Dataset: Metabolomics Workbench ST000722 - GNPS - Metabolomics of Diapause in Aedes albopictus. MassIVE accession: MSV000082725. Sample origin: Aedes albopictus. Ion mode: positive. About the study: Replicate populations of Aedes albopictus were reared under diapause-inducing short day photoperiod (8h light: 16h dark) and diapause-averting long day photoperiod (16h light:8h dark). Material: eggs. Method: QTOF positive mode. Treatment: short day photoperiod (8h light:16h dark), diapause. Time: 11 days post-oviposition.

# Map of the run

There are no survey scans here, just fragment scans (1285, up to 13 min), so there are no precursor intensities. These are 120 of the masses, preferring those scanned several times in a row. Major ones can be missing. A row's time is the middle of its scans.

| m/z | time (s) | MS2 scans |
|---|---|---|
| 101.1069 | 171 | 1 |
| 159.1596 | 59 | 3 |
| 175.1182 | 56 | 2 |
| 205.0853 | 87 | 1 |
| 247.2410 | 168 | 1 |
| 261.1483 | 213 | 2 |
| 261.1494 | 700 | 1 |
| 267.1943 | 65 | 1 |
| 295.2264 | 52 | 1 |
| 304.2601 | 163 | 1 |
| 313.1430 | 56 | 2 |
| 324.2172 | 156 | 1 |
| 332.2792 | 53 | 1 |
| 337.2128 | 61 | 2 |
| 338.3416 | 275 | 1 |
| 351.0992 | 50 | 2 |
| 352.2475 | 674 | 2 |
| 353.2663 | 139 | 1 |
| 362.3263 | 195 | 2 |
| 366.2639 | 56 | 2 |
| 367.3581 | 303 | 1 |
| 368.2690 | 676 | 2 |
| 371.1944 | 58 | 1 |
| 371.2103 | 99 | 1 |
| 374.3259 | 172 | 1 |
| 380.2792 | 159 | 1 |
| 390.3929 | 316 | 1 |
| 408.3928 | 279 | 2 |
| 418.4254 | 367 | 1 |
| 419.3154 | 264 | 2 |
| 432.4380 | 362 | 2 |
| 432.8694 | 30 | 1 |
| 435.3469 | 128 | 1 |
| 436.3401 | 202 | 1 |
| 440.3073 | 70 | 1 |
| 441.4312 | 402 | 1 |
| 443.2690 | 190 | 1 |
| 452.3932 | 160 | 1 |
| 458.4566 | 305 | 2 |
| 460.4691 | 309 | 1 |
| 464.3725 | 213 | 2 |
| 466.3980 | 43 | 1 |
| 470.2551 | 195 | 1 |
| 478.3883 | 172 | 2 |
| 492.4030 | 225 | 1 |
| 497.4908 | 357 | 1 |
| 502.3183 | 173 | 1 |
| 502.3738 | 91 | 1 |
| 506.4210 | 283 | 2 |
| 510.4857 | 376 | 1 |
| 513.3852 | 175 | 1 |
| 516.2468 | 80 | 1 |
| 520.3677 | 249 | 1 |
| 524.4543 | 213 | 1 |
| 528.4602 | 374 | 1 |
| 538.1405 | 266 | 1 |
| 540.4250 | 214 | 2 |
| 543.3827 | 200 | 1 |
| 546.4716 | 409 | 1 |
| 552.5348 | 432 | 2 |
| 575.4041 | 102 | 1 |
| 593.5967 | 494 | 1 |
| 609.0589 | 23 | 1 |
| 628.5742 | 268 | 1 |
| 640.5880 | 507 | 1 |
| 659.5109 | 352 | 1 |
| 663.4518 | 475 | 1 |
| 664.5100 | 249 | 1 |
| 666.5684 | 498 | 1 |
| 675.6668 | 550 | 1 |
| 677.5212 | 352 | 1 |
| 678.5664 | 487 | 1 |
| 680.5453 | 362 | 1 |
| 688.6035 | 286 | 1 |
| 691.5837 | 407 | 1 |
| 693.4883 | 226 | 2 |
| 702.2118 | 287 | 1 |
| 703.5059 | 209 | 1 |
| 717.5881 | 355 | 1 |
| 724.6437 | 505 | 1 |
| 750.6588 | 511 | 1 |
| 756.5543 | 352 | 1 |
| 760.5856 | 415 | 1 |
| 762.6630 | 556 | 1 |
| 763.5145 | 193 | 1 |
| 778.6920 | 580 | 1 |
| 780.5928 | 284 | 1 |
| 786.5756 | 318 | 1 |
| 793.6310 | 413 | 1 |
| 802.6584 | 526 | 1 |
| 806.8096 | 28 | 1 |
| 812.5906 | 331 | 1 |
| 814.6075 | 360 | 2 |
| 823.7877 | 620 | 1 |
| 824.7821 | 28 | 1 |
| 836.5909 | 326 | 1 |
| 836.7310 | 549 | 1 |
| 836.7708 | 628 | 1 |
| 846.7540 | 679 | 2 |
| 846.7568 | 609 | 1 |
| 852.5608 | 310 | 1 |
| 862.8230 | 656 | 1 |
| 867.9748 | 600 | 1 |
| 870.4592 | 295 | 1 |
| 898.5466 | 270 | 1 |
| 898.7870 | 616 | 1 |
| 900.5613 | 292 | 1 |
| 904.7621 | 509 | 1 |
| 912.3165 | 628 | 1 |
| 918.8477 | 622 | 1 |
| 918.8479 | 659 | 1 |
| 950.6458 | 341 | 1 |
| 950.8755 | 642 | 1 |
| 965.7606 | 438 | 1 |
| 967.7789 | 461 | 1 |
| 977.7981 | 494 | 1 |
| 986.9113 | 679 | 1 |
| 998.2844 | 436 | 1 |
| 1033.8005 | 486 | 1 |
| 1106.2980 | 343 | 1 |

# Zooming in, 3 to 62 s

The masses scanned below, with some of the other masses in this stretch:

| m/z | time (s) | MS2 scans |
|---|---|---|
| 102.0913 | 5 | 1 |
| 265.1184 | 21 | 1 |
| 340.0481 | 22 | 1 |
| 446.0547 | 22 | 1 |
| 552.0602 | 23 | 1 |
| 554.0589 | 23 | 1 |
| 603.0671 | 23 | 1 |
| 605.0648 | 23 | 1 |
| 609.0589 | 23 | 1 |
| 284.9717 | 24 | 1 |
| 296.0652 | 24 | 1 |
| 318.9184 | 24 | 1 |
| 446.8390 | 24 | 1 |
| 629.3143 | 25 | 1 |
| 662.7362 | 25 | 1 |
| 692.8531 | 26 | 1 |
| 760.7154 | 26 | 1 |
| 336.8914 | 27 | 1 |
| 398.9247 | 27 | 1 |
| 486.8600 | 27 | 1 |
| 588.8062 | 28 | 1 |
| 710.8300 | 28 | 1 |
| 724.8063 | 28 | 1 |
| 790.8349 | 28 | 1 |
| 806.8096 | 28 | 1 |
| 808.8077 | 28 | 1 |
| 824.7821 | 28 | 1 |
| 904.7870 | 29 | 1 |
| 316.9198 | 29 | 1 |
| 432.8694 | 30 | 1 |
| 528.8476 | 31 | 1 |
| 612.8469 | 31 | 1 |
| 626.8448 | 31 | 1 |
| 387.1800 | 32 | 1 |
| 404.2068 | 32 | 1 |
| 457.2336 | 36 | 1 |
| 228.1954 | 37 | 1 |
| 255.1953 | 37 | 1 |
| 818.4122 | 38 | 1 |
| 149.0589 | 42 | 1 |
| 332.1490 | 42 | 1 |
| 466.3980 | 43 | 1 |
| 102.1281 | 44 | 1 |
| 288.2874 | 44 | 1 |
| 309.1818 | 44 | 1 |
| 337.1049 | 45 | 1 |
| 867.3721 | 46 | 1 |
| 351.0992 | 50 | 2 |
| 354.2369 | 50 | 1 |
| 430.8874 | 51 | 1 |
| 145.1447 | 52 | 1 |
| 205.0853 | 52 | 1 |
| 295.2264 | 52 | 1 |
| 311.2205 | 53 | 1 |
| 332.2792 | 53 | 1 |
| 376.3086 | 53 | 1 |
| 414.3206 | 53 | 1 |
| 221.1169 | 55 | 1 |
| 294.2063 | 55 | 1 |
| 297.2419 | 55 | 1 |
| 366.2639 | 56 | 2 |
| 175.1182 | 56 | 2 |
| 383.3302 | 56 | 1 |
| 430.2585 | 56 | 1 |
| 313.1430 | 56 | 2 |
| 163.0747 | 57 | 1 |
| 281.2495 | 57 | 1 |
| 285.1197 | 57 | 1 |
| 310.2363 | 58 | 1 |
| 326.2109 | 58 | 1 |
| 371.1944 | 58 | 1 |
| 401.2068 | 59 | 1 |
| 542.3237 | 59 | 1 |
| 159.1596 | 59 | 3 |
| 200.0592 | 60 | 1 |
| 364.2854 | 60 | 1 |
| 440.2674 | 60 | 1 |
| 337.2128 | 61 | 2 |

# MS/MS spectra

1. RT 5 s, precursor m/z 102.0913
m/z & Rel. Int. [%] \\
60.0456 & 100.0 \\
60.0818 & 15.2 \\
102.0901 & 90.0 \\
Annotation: Best ion formula, uncertain: C5H12NO+.

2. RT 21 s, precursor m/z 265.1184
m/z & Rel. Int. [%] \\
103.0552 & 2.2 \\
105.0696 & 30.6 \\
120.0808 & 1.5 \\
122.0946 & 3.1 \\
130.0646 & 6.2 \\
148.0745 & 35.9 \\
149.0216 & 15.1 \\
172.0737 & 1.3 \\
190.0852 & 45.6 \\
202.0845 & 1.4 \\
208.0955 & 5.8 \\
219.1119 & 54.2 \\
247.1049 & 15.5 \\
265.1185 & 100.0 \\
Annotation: C13H17N2O4+; most likely C13H16N2O4 as [M+H]+. No structure assigned.
Chance of each structure for C13H16N2O4 [M+H]+: 0.22 O=C(O)CNC(=O)CC(=O)NCCc1ccccc1 (in silico); 0.78 other
Peaks: 105.0696 C8H9+; 130.0646 C9H8N+; 148.0745 C9H10NO+; 190.0852 C11H12NO2+ (loss of C2H5NO2); 208.0955 C11H14NO3+ (loss of C2H3NO); 219.1119 C12H15N2O2+ (loss of CH2O2); 265.1185 C13H17N2O4+ precursor

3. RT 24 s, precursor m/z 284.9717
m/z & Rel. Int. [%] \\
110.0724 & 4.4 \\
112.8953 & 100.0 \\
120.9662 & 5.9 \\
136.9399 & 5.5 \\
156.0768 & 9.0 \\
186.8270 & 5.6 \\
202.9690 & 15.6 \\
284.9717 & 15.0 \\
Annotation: Reads as inorganic or metal-containing ion.

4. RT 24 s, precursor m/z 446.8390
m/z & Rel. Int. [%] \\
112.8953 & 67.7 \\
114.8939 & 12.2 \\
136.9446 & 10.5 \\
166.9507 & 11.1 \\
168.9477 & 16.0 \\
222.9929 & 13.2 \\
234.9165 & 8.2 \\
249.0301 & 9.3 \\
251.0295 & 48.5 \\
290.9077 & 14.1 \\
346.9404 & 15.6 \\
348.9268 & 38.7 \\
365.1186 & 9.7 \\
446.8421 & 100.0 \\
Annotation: Reads as inorganic or metal-containing ion.

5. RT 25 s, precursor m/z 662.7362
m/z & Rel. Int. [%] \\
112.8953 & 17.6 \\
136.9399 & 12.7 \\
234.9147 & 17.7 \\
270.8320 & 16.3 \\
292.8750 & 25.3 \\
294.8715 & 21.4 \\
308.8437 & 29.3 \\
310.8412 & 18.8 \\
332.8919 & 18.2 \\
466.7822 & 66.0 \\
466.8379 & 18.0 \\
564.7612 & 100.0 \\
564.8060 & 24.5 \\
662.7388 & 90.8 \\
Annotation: Reads as inorganic or metal-containing ion.

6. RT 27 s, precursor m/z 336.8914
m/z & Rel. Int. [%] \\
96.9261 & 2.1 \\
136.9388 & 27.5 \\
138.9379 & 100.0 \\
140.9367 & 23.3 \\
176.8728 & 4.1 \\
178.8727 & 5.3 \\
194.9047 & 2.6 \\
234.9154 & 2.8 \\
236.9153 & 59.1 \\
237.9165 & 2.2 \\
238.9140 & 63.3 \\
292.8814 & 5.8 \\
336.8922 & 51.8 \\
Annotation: Reads as inorganic or metal-containing ion.

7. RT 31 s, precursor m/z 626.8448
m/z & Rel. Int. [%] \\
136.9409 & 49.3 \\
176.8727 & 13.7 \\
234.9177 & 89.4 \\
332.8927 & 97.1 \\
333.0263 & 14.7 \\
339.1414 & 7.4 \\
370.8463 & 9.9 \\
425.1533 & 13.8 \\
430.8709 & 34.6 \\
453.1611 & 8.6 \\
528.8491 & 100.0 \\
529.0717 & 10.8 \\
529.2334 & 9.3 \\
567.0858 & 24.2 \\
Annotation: Reads as inorganic or metal-containing ion.

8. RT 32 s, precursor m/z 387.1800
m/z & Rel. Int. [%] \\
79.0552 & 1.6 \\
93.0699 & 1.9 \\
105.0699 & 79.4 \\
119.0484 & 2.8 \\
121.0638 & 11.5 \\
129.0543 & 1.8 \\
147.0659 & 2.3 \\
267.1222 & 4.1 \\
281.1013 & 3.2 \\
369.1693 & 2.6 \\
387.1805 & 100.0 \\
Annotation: Composition C22H27O6+; not identified further.
Peaks: 105.0699 C8H9+; 121.0638 C8H9O+; 267.1222 C14H19O5+; 387.1805 C22H27O6+ precursor

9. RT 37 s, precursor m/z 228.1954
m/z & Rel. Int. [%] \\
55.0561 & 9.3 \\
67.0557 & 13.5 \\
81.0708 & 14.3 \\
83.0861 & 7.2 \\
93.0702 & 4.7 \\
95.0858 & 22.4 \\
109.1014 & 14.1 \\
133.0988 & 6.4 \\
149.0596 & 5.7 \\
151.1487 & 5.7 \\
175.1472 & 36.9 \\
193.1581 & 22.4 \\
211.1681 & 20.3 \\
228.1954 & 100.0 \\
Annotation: Composition C13H26NO2+; not identified further.
Peaks: 83.0861 C6H11+; 93.0702 C7H9+; 95.0858 C7H11+; 109.1014 C8H13+; 151.1487 C11H19+ (loss of C2H7NO2); 175.1472 C13H19+ (loss of 2 H2O + NH3); 193.1581 C13H21O+ (loss of H2O + NH3); 211.1681 C13H23O2+ (loss of NH3); 228.1954 C13H26NO2+ precursor

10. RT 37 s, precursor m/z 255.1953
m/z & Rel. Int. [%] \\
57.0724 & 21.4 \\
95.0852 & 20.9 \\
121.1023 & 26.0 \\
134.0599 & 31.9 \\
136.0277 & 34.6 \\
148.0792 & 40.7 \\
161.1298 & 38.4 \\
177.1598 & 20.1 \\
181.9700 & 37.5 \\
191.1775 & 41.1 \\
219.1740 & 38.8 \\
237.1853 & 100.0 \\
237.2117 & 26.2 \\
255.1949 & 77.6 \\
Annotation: Composition C15H27O3+; not identified further.

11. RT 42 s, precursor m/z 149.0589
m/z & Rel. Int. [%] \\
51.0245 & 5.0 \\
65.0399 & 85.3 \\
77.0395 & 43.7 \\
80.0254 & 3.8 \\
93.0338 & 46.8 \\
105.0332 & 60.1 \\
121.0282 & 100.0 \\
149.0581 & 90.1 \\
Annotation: Composition C9H9O2+; not identified further.
Chance of each structure: 0.39 2-Hydroxyethyl benzoate, O=C(OCCO)c1ccccc1 as [M+H-H2O]+; 0.06 2-phenyl-1,3-dioxolan-2-ol, OC1(c2ccccc2)OCCO1 as [M+H-H2O]+; 0.06 Vinyl benzoate, C=COC(=O)c1ccccc1 as [M+H]+; 0.04 Cinnamic acid, O=C(O)C=Cc1ccccc1 as [M+H]+; 0.45 other
Peaks: 93.0338 C6H5O+ (loss of C3H4O); 105.0332 C7H5O+ (loss of C2H4O); 121.0282 C7H5O2+ (loss of C2H4); 149.0581 C9H9O2+ precursor

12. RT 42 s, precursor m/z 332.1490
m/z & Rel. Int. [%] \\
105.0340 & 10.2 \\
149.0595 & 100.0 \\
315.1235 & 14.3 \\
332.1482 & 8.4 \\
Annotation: [M+NH4]+ of C18H18O5, probably Diethylene glycol dibenzoate, O=C(OCCOCCOC(=O)c1ccccc1)c1ccccc1.
Chance of each structure for C18H18O5 [M+NH4]+: 0.87 Diethylene glycol dibenzoate, O=C(OCCOCCOC(=O)c1ccccc1)c1ccccc1; 0.13 other
Peaks: 105.0340 C7H5O+ benzoyl; 149.0595 C9H9O2+; 315.1235 C18H19O5+ (loss of NH3); 332.1482 C18H22NO5+ precursor

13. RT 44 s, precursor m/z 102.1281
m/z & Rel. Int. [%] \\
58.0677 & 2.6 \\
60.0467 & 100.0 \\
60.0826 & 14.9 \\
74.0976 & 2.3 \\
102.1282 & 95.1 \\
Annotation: Best ion formula, uncertain: C6H16N+.

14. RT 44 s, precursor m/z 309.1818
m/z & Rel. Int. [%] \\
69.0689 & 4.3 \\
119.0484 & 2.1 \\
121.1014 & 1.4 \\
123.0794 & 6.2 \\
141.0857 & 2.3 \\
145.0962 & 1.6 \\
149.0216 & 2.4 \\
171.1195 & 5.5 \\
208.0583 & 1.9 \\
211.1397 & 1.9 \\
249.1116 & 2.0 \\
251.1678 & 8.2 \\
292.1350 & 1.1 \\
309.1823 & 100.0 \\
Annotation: Small ions: 145.0962 C6H13N2O2+, 121.1014 C9H13+, 69.0689 C5H9+. Formula: undetermined. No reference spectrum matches.

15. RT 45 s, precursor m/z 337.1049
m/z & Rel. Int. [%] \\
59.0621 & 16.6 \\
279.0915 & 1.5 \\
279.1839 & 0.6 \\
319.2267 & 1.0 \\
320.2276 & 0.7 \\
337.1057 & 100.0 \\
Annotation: Elutes with scan 12, and together they fit one molecule, C18H18O5, as [M+NH4]+ there and [M+Na]+ here. The ion is then C18H18NaO5+.

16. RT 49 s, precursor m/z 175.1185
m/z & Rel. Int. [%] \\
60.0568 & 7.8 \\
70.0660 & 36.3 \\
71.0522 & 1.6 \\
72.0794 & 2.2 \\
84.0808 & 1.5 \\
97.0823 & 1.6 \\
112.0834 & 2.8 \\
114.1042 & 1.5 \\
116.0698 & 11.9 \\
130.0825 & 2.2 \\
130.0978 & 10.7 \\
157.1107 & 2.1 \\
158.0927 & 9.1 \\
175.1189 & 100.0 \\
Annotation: Putatively Arginine (C6H14N4O2, [M+H]+): N=C(N)NCCCC(N)C(=O)O Stereochemistry is not determined.
Peaks: 116.0698 C5H10NO2+ (loss of CH5N3); 130.0978 C5H12N3O+ (loss of CH3NO); 158.0927 C6H12N3O2+ (loss of NH3); 175.1189 C6H15N4O2+ precursor

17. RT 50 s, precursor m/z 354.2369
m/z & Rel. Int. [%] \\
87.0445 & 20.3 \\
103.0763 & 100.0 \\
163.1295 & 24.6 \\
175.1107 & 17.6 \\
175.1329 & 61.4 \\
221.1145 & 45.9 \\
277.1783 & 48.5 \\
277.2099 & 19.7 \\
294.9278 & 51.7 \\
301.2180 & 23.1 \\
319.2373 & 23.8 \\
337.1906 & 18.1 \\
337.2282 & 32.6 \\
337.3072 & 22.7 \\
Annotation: Small ions: 87.0445 C4H7O2+. Formula: undetermined. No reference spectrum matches.

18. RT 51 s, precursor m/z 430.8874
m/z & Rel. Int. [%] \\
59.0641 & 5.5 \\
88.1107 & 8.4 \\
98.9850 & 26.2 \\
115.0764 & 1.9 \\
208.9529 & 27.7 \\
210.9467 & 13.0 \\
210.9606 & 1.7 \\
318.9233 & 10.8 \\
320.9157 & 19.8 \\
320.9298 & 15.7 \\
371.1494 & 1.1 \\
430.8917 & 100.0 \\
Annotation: Reads as inorganic or metal-containing ion.

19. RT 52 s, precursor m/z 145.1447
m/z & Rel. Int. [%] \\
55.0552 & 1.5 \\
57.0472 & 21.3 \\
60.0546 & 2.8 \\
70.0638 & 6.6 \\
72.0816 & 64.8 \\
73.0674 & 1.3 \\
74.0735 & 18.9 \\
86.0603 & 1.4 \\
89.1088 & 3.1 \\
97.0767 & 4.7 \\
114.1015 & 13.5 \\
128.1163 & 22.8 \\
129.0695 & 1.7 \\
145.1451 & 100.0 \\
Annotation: Best ion formula, uncertain: C6H17N4+. The call may need more than this one scan.
Chance of each structure for C6H16N4 [M+H]+: 0.24 N6-Methylagmatine, CNC(=N)NCCCCN; 0.76 other
Peaks: 72.0816 C4H10N+ (loss of C2H7N3); 114.1015 C5H12N3+ (loss of CH5N); 145.1451 C6H17N4+ precursor

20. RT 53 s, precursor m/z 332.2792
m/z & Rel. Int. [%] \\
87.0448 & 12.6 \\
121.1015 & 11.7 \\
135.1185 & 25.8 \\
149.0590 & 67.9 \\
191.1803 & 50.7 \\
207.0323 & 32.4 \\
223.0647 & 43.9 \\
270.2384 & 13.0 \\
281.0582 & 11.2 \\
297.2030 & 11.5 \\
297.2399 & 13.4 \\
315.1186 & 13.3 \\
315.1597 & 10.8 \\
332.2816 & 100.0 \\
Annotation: Small ions: 121.1015 C9H13+, 87.0448 C4H7O2+. Formula: undetermined. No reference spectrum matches.

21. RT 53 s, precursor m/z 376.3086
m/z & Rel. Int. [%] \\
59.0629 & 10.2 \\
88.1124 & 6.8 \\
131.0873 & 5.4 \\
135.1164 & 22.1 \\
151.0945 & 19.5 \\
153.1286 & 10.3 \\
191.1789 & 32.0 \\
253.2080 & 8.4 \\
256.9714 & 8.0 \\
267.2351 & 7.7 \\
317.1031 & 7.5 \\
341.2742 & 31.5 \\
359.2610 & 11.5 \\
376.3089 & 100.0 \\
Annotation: Small ions: 135.1164 C10H15+, 88.1124 C5H14N+. Formula: undetermined. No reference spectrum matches.

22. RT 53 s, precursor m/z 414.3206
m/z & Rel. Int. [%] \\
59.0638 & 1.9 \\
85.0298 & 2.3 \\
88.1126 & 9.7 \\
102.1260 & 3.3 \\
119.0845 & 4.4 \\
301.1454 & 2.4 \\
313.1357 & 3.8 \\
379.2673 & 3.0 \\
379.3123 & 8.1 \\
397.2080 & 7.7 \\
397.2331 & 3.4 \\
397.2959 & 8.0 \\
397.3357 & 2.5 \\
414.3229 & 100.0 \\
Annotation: Small ions: 119.0845 C9H11+, 88.1126 C5H14N+. Formula: undetermined. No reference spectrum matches.

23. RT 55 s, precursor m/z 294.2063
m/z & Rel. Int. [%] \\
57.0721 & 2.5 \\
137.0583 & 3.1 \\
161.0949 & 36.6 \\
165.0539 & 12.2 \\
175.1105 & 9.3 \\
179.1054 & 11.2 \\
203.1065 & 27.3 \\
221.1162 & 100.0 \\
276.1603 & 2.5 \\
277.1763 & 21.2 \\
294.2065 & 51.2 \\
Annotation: Composition C17H28NO3+; not identified further. Class: Benzene and substituted derivatives.
Peaks: 161.0949 C11H13O+; 165.0539 C9H9O3+; 175.1105 C12H15O+; 179.1054 C11H15O2+; 221.1162 C13H17O3+ (loss of C4H11N); 294.2065 C17H28NO3+ precursor

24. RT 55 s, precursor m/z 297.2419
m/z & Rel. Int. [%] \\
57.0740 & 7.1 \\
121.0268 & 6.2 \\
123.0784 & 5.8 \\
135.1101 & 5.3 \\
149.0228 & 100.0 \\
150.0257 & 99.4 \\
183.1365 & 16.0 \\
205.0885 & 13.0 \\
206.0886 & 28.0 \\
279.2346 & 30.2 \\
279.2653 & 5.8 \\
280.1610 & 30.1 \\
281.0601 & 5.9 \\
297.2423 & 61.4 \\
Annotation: Best ion formula, uncertain: C18H33O3+. The call may need more than this one scan.

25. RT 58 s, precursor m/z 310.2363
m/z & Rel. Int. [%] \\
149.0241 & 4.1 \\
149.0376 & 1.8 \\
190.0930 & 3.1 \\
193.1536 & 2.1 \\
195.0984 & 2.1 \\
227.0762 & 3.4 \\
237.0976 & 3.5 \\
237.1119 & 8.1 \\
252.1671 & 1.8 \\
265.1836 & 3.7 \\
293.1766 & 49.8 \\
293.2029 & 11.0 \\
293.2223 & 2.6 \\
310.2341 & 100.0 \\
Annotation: Composition C16H33NNaO3+; not identified further. Another ion of the same compound would help confirm this.

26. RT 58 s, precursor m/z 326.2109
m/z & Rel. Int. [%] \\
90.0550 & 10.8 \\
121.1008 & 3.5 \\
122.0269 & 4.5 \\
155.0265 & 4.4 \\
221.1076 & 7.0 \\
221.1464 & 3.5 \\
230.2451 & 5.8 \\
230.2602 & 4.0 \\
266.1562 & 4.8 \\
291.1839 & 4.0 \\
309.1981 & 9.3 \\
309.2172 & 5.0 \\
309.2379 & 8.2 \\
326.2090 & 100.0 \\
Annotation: Small ions: 121.1008 C9H13+, 90.0550 C3H8NO2+. Formula: undetermined. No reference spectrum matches.

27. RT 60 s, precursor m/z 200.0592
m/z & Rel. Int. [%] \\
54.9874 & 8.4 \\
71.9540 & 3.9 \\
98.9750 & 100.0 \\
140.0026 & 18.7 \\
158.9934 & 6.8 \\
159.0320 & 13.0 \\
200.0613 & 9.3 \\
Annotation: Probably not a sample metabolite as such: calcium adduct ion, CaC7H14NO3+.

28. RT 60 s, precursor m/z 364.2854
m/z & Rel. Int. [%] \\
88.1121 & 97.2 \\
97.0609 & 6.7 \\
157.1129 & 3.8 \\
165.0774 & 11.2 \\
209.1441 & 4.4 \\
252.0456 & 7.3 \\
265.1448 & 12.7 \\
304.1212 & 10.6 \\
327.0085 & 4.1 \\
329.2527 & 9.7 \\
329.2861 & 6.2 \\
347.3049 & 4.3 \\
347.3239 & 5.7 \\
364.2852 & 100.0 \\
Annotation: Best ion formula, uncertain: C22H38NO3+.
Peaks: 88.1121 C5H14N+; 165.0774 C9H11NO2+•; 364.2852 C22H38NO3+ precursor

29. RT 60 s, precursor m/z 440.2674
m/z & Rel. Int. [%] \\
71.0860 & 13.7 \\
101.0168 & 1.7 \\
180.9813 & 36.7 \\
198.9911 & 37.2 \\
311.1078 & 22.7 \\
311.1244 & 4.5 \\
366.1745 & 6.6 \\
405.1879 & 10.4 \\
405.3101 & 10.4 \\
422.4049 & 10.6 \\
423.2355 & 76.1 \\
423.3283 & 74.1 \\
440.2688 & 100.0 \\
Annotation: Composition C20H42NO7S+; not identified further. A better scan would help confirm this.

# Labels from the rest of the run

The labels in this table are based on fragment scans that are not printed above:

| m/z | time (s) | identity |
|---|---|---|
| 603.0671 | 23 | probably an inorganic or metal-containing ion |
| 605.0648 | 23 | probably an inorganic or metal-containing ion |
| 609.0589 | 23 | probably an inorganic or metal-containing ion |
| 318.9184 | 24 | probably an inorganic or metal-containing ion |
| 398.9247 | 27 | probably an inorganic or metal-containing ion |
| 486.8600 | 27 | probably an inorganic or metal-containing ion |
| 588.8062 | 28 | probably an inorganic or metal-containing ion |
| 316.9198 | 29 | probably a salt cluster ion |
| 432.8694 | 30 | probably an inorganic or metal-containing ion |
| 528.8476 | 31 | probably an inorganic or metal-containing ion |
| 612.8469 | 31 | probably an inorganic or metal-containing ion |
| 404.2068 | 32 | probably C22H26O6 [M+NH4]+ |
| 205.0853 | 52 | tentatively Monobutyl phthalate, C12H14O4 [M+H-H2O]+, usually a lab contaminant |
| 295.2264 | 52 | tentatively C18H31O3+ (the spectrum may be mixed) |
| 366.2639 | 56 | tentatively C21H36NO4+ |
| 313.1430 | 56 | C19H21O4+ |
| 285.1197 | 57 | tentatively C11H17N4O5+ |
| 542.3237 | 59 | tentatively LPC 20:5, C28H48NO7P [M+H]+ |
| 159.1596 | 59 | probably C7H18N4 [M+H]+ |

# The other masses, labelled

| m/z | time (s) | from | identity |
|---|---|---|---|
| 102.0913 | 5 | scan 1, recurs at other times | tentatively C5H12NO+ (perhaps background, or a peak's tail) |
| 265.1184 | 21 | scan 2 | probably C13H16N2O4 [M+H]+ |
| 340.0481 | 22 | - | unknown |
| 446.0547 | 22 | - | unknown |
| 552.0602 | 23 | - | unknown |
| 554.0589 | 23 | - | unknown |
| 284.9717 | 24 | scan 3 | probably an inorganic or metal-containing ion |
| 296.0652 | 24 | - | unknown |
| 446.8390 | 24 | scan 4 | probably an inorganic or metal-containing ion |
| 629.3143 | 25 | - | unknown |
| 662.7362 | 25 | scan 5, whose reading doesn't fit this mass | unknown |
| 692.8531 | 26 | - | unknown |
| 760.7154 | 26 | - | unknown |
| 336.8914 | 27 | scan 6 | probably an inorganic or metal-containing ion |
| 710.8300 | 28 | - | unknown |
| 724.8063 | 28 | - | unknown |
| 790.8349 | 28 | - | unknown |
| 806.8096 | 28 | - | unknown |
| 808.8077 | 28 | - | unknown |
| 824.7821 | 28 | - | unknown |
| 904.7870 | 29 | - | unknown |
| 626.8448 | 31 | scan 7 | probably an inorganic or metal-containing ion |
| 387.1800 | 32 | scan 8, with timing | probably [M+H]+ of the molecule that gives 404.2068 (C22H26O6) |
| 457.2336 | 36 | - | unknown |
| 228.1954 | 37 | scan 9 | C13H26NO2+ |
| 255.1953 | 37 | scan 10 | probably C15H27O3+ |
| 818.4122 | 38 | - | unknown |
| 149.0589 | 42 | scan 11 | C9H9O2+ |
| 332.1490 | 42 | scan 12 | likely Diethylene glycol dibenzoate, C18H18O5 [M+NH4]+, usually a lab contaminant |
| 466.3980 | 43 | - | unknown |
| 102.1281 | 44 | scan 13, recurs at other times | tentatively C6H16N+ (perhaps background, or a peak's tail) |
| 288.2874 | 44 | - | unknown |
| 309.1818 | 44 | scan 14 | unknown |
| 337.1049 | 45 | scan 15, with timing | probably [M+Na]+ of the molecule that gives 332.1490 (likely Diethylene glycol dibenzoate), usually a lab contaminant |
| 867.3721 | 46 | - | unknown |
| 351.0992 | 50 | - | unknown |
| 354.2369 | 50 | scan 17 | unknown |
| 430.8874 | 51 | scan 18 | probably an inorganic or metal-containing ion |
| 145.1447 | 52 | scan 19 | tentatively C6H17N4+ |
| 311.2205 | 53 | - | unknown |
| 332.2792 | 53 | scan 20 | unknown |
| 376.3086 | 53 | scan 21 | unknown |
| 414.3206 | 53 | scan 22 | unknown |
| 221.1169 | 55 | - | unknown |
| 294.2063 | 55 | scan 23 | C17H28NO3+ |
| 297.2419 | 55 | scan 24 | tentatively C18H33O3+ |
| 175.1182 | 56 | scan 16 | putatively Arginine, C6H14N4O2 [M+H]+ |
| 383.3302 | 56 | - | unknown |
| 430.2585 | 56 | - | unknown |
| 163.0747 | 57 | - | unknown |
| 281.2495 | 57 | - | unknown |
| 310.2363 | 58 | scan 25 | probably C16H33NNaO3+ |
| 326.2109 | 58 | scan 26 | unknown |
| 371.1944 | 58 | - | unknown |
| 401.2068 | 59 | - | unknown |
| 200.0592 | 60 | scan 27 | probably a calcium adduct ion |
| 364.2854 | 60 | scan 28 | tentatively C22H38NO3+ |
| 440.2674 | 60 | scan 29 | probably C20H42NO7S+ |
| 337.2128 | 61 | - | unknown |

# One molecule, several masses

- At 32 s, 2 masses probably come from one molecule, C22H26O6: 404.2068 [M+NH4]+ and 387.1800 [M+H]+.
- At 42 s, 2 masses probably come from one molecule, likely Diethylene glycol dibenzoate (C18H18O5), usually a lab contaminant: 332.1490 [M+NH4]+ and 337.1049 [M+Na]+.